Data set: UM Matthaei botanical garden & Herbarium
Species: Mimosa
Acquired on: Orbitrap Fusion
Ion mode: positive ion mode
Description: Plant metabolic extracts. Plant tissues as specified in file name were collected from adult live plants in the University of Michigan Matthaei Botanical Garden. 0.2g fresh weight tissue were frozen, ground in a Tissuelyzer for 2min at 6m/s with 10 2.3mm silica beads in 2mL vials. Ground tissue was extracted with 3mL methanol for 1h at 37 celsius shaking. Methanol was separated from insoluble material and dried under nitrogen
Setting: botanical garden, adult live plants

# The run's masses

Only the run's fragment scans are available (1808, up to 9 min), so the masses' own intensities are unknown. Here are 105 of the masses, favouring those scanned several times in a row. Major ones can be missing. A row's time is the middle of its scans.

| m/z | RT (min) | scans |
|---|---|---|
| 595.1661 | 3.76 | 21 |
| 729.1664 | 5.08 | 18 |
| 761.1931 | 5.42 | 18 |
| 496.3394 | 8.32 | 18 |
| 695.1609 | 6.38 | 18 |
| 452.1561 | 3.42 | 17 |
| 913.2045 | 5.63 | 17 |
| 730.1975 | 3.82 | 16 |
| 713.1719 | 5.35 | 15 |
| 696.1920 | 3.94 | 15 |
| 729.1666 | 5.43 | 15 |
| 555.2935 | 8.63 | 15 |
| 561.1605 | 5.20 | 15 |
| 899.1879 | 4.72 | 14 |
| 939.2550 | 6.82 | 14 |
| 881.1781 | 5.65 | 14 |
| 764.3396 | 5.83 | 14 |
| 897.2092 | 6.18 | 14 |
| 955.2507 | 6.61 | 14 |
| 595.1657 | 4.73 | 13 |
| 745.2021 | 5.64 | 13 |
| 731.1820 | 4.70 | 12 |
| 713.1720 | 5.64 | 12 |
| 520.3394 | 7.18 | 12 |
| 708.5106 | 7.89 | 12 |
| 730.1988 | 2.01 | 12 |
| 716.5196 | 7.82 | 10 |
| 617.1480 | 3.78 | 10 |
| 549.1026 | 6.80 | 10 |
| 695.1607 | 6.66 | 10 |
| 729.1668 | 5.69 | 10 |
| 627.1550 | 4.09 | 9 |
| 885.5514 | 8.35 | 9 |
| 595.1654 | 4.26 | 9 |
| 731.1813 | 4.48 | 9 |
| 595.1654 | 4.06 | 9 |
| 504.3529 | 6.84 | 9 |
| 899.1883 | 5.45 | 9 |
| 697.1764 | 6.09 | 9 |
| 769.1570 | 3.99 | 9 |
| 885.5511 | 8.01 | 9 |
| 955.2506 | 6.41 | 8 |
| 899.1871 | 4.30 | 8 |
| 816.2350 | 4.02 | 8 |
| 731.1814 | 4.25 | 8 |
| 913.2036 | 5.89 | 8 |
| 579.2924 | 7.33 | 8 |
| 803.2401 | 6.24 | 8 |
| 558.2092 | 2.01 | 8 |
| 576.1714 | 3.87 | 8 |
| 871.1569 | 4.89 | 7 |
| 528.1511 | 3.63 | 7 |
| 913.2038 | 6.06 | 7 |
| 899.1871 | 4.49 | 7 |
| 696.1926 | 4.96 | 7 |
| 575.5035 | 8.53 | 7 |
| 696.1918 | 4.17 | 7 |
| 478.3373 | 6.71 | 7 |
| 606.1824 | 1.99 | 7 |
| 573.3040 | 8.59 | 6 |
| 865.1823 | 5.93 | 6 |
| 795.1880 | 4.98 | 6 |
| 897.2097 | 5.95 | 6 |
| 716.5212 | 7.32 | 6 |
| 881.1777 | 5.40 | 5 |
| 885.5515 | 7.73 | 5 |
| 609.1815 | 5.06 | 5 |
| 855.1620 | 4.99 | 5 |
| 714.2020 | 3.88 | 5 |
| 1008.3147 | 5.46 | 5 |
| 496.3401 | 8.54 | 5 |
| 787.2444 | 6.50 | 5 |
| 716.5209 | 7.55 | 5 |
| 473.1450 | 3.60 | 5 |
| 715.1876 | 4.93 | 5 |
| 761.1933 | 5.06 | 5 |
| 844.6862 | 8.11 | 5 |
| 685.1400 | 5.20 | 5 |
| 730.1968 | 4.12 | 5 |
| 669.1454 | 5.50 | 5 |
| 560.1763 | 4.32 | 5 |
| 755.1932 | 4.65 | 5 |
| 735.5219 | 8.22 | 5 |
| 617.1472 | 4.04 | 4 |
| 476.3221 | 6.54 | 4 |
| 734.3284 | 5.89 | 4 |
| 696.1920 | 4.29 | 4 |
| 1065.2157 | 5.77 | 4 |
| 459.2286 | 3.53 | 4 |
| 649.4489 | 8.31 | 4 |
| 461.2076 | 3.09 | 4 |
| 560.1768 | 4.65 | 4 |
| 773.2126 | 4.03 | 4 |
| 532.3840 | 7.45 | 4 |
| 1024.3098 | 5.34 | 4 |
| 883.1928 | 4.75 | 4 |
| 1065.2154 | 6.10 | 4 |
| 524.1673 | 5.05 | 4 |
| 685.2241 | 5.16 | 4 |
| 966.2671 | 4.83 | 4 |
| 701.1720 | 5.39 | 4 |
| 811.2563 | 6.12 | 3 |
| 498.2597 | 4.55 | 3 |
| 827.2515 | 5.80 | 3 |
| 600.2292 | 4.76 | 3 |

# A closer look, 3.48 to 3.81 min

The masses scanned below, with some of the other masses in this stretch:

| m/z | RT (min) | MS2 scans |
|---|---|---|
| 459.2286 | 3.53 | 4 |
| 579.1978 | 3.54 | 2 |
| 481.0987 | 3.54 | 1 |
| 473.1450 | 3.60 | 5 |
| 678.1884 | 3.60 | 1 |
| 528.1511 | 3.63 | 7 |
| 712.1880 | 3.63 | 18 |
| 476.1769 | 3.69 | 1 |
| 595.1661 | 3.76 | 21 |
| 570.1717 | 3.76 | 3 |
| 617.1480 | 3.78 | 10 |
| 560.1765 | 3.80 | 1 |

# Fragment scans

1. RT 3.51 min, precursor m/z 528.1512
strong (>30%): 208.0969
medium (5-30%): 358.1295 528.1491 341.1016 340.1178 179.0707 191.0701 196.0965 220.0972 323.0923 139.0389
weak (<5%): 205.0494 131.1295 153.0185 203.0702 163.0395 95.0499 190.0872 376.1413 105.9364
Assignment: Ion C26H26NO11+, likely [M+H]+ of C26H25NO11; structure open. Likely class: Flavonoids.
Possible structures for C26H25NO11 [M+H]+ (probability):
O=C(OC1Cc2c(O)cc(O)c(C3CCCN3)c2OC1c1cc(O)c(O)c(O)c1)c1cc(O)c(O)c(O)c1 (in silico): 0.15
none of these: 0.85
Peaks:
528.1491 = C26H26NO11+ (precursor)
358.1295 = C19H20NO6+
340.1178 = C19H18NO5+
323.0923 = C19H15O5+
220.0972 = C12H14NO3+
208.0969 = C11H14NO3+
205.0494 = C11H9O4+
203.0702 = C12H11O3+
191.0701 = C11H11O3+
179.0707 = C10H11O3+
139.0389 = C7H7O3+

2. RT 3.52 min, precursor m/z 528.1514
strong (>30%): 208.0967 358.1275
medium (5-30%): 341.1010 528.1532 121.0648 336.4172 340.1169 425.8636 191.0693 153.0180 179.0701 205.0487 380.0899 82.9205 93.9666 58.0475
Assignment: Ion C26H26NO11+, likely [M+H]+ of C26H25NO11; structure open. Likely class: Flavonoids.
Possible structures for C26H25NO11 [M+H]+ (probability):
O=C(OC1Cc2c(O)cc(O)c(C3CCCN3)c2OC1c1cc(O)c(O)c(O)c1)c1cc(O)c(O)c(O)c1 (in silico): 0.15
none of these: 0.85
Peaks:
528.1532 = C26H26NO11+ (precursor)
340.1169 = C16H20O8+•
208.0967 = C11H14NO3+
179.0701 = C10H11O3+
121.0648 = C8H9O+

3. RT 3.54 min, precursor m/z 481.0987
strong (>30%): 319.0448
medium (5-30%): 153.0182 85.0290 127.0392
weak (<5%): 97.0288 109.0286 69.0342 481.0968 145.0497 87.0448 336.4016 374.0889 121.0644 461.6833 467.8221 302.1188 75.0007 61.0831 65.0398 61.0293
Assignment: [M+H]+ of C21H20O13. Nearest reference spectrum Myricetin-3-O-galactoside, O=c1c(OC2OC(CO)C(O)C(O)C2O)c(-c2cc(O)c(O)c(O)c2)oc2cc(O)cc(O)c12; the fit is partial, so an isomer is as likely. Compound class: Phenylpropanoids and polyketides > Flavonoids.
Peaks:
481.0968 = C21H21O13+ (precursor)
319.0448 = C15H11O8+
145.0497 = C6H9O4+
127.0392 = C6H7O3+
109.0286 = C6H5O2+
97.0288 = C5H5O2+
85.0290 = C4H5O2+
69.0342 = C4H5O+
61.0293 = C2H5O2+

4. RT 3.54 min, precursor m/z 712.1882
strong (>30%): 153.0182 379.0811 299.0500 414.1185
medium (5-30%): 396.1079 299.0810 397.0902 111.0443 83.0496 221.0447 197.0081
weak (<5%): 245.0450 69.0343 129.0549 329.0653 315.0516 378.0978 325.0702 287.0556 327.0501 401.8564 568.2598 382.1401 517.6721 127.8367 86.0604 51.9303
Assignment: Small ions: 111.0443 C6H7O2+, 83.0496 C5H7O+. Candidate ion formulas, none certain: C34H34NO16+, score 0.26.

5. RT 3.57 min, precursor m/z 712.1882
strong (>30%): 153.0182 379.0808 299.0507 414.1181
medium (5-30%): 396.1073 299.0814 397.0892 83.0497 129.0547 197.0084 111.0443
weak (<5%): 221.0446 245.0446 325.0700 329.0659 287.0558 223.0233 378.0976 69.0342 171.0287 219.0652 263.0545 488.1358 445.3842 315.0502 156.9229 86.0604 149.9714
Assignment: Small ions: 111.0443 C6H7O2+, 83.0497 C5H7O+.

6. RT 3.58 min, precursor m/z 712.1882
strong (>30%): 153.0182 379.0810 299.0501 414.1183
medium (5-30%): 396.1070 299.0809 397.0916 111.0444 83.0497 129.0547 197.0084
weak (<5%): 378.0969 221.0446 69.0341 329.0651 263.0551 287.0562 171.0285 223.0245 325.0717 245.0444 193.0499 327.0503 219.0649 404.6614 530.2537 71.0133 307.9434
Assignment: Small ions: 111.0444 C6H7O2+, 83.0497 C5H7O+. Candidate ion formulas, none certain: C34H34NO16+, score 0.29.

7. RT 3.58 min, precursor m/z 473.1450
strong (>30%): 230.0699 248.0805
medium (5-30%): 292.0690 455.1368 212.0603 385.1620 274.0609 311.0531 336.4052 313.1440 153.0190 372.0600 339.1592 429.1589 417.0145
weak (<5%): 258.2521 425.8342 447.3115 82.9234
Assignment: Precursor loses H2O to 455.1368. Candidate ion formulas, none certain: C16H31N2O10P2+, score 0.35; C21H27N2NaO7P+, score 0.27.

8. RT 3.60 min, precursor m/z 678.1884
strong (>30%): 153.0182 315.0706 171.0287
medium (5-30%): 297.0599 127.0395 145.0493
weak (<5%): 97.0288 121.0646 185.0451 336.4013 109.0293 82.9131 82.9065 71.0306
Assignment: Best ion formula, uncertain: C27H36NO19+.
Peaks:
171.0287 = C7H7O5+
145.0493 = C6H9O4+
127.0395 = C6H7O3+
121.0646 = C8H9O+
97.0288 = C5H5O2+

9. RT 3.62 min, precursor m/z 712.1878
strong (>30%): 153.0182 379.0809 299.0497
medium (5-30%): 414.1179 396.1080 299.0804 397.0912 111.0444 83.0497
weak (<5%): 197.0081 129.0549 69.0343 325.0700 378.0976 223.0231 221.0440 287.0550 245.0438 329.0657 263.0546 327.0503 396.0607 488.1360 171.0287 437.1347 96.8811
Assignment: Best ion formula, uncertain: C34H34NO16+. This ion alone may not settle the call.
Peaks:
414.1179 = C18H22O11+•
396.1080 = C21H18NO7+
379.0809 = C21H15O7+
299.0804 = C16H13NO5+•
197.0081 = C8H5O6+
129.0549 = C6H9O3+
111.0444 = C6H7O2+
83.0497 = C5H7O+

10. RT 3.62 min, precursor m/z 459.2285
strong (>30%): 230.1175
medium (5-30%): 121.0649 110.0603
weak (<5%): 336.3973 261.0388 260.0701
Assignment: The ion at 230.1175 would be the monomer if this is a proton-bound dimer. Small ions: 110.0603 C6H8NO+. Candidate ion formulas, none certain: C28H31N2O4+, score 0.10.

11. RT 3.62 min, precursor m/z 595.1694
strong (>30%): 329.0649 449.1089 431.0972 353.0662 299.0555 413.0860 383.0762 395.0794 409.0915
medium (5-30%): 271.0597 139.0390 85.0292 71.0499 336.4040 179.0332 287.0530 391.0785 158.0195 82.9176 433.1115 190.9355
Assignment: Small ions: 85.0292 C4H5O2+, 71.0499 C4H7O+.

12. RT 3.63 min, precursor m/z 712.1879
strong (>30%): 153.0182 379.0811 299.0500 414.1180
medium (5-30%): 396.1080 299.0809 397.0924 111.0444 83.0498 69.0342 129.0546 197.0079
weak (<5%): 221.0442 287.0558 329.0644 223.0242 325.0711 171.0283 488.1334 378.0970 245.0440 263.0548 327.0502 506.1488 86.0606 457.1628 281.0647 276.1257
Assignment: Best ion formula, uncertain: C34H34NO16+. This ion alone may not settle the call.
Peaks:
414.1180 = C18H22O11+•
397.0924 = C21H17O8+
396.1080 = C21H18NO7+
379.0811 = C21H15O7+
299.0809 = C16H13NO5+•
197.0079 = C8H5O6+
129.0546 = C6H9O3+
111.0444 = C6H7O2+
83.0498 = C5H7O+
69.0342 = C4H5O+

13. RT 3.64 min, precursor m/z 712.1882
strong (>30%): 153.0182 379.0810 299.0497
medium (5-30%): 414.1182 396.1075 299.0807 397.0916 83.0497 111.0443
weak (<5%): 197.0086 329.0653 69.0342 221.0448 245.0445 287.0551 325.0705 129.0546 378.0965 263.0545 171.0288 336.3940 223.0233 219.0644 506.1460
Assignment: Best ion formula, uncertain: C34H34NO16+. This ion alone may not settle the call.
Peaks:
414.1182 = C21H20NO8+
397.0916 = C21H17O8+
396.1075 = C21H18NO7+
379.0810 = C21H15O7+
299.0807 = C16H13NO5+•
245.0445 = C13H9O5+
221.0448 = C11H9O5+
197.0086 = C8H5O6+
111.0443 = C6H7O2+
83.0497 = C5H7O+
69.0342 = C4H5O+

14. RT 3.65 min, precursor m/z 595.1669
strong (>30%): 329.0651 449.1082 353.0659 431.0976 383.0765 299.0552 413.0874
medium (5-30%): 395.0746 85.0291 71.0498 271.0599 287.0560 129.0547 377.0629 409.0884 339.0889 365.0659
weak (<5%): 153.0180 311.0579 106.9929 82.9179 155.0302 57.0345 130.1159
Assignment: The ion is C27H31O15+.
Peaks:
449.1082 = C21H21O11+
431.0976 = C21H19O10+
413.0874 = C21H17O9+
383.0765 = C20H15O8+
353.0659 = C19H13O7+
339.0889 = C19H15O6+
299.0552 = C16H11O6+
287.0560 = C15H11O6+
271.0599 = C15H11O5+
129.0547 = C6H9O3+
85.0291 = C4H5O2+
71.0498 = C4H7O+

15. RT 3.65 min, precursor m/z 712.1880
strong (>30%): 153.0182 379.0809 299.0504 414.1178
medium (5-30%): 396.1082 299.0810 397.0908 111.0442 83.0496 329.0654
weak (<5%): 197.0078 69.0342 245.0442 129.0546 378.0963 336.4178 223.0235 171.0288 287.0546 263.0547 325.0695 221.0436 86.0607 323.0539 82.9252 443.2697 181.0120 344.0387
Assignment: Best ion formula, uncertain: C34H34NO16+. This ion alone may not settle the call.
Peaks:
414.1178 = C18H22O11+•
396.1082 = C21H18NO7+
329.0654 = C17H13O7+
197.0078 = C8H5O6+
111.0442 = C6H7O2+
83.0496 = C5H7O+
69.0342 = C4H5O+

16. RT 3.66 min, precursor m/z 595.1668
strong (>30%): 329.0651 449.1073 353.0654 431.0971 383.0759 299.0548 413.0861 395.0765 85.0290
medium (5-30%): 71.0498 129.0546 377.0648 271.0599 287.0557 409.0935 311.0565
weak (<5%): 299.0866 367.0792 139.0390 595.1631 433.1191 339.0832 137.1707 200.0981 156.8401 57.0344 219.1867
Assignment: The ion is C27H31O15+.
Peaks:
595.1631 = C27H31O15+ (precursor)
431.0971 = C21H19O10+
383.0759 = C20H15O8+
353.0654 = C19H13O7+
311.0565 = C17H11O6+
299.0548 = C16H11O6+
287.0557 = C15H11O6+
271.0599 = C15H11O5+
129.0546 = C6H9O3+
85.0290 = C4H5O2+
71.0498 = C4H7O+

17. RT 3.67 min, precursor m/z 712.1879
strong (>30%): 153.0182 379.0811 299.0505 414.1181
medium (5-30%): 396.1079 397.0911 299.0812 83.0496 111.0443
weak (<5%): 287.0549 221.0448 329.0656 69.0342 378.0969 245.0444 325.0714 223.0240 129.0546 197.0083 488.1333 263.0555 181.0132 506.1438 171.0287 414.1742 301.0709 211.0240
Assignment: Best ion formula, uncertain: C34H34NO16+. This ion alone may not settle the call.
Peaks:
414.1181 = C21H20NO8+
396.1079 = C21H18NO7+
379.0811 = C21H15O7+
378.0969 = C21H16NO6+
329.0656 = C17H13O7+
287.0549 = C15H11O6+
221.0448 = C11H9O5+
111.0443 = C6H7O2+
83.0496 = C5H7O+
69.0342 = C4H5O+

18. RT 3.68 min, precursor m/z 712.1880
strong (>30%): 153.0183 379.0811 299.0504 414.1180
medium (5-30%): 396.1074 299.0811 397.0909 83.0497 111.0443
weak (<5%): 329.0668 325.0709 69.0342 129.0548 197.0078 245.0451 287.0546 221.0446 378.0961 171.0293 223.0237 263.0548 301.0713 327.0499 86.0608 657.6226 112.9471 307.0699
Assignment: Best ion formula, uncertain: C34H34NO16+. This ion alone may not settle the call.
Peaks:
414.1180 = C21H20NO8+
396.1074 = C18H20O10+•
379.0811 = C21H15O7+
329.0668 = C17H13O7+
325.0709 = C18H13O6+
299.0811 = C16H13NO5+•
197.0078 = C8H5O6+
129.0548 = C6H9O3+
111.0443 = C6H7O2+
83.0497 = C5H7O+
69.0342 = C4H5O+

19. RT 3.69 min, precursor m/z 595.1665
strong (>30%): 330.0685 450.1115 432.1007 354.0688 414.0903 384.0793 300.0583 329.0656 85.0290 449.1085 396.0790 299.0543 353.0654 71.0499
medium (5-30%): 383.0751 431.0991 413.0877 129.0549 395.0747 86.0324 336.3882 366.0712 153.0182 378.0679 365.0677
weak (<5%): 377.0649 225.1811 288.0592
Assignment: The ion is C27H31O15+.

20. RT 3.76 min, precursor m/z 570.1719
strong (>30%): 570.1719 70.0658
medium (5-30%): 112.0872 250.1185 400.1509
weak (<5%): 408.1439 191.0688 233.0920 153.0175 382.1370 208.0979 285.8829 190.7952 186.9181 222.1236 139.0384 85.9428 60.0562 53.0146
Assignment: Small ions: 112.0872 C5H10N3+, 70.0658 C4H8N+. Often a marker: 70.0658 (proline immonium); isomers are possible. Candidate ion formulas, none certain: C27H28N3O11+, score 0.17; C28H32N3O6S2+, score 0.09.

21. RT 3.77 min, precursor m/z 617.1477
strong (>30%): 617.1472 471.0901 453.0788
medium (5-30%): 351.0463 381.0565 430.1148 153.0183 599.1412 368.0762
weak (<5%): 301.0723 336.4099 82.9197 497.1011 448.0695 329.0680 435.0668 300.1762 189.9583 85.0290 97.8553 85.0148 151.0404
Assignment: [M+Na]+ of C27H30O15; probably 2''-O-rhamnosylisoorietin, CC1OC(OC2C(c3c(O)cc4oc(-c5ccc(O)c(O)c5)cc(=O)c4c3O)OC(CO)C(O)C2O)C(O)C(O)C1O or a near isomer.
Possible structures for C27H30O15 [M+Na]+ (probability):
2''-O-rhamnosylisoorietin, CC1OC(OC2C(c3c(O)cc4oc(-c5ccc(O)c(O)c5)cc(=O)c4c3O)OC(CO)C(O)C2O)C(O)C(O)C1O: 0.26
Orientin 2''-O-rhamnoside, CC1OC(OC2C(c3c(O)cc(O)c4c(=O)cc(-c5ccc(O)c(O)c5)oc34)OC(CO)C(O)C2O)C(O)C(O)C1O: 0.06
CC1OC(OC2C(c3c(O)cc(O)c4c(=O)c(O)c(-c5ccc(O)cc5)oc34)OC(CO)C(O)C2O)C(O)C(O)C1O: 0.03
none of these: 0.65
Peaks:
617.1472 = C27H30NaO15+ (precursor)
599.1412 = C27H28NaO14+ (H2O lost)
471.0901 = C21H20NaO11+
329.0680 = C17H13O7+
301.0723 = C16H13O6+

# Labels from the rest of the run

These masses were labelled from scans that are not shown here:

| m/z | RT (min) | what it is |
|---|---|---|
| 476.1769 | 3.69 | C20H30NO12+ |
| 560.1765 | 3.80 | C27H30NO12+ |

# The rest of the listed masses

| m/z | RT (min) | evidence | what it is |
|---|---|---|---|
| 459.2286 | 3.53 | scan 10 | unknown |
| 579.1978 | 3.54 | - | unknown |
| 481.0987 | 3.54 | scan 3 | tentatively Myricetin-3-O-galactoside or an isomer, C21H20O13 [M+H]+ |
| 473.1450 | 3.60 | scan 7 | unknown |
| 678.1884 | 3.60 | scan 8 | tentatively C27H36NO19+ |
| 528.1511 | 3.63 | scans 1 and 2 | probably C26H25NO11 [M+H]+ |
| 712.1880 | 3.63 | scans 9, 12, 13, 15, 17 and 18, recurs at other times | tentatively C34H34NO16+ (perhaps background, or a peak's tail) |
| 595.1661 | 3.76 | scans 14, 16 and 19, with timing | probably [M+H]+ of the molecule that gives 617.1480 (likely 2''-O-rhamnosylisoorietin or an isomer) |
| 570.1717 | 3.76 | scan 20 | unknown |
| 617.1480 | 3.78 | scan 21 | likely 2''-O-rhamnosylisoorietin or an isomer, C27H30O15 [M+Na]+ |

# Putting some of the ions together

- At 3.78 min, 2 masses probably come from one molecule, likely 2''-O-rhamnosylisoorietin or an isomer (C27H30O15): 617.1480 [M+Na]+ and 595.1661 [M+H]+.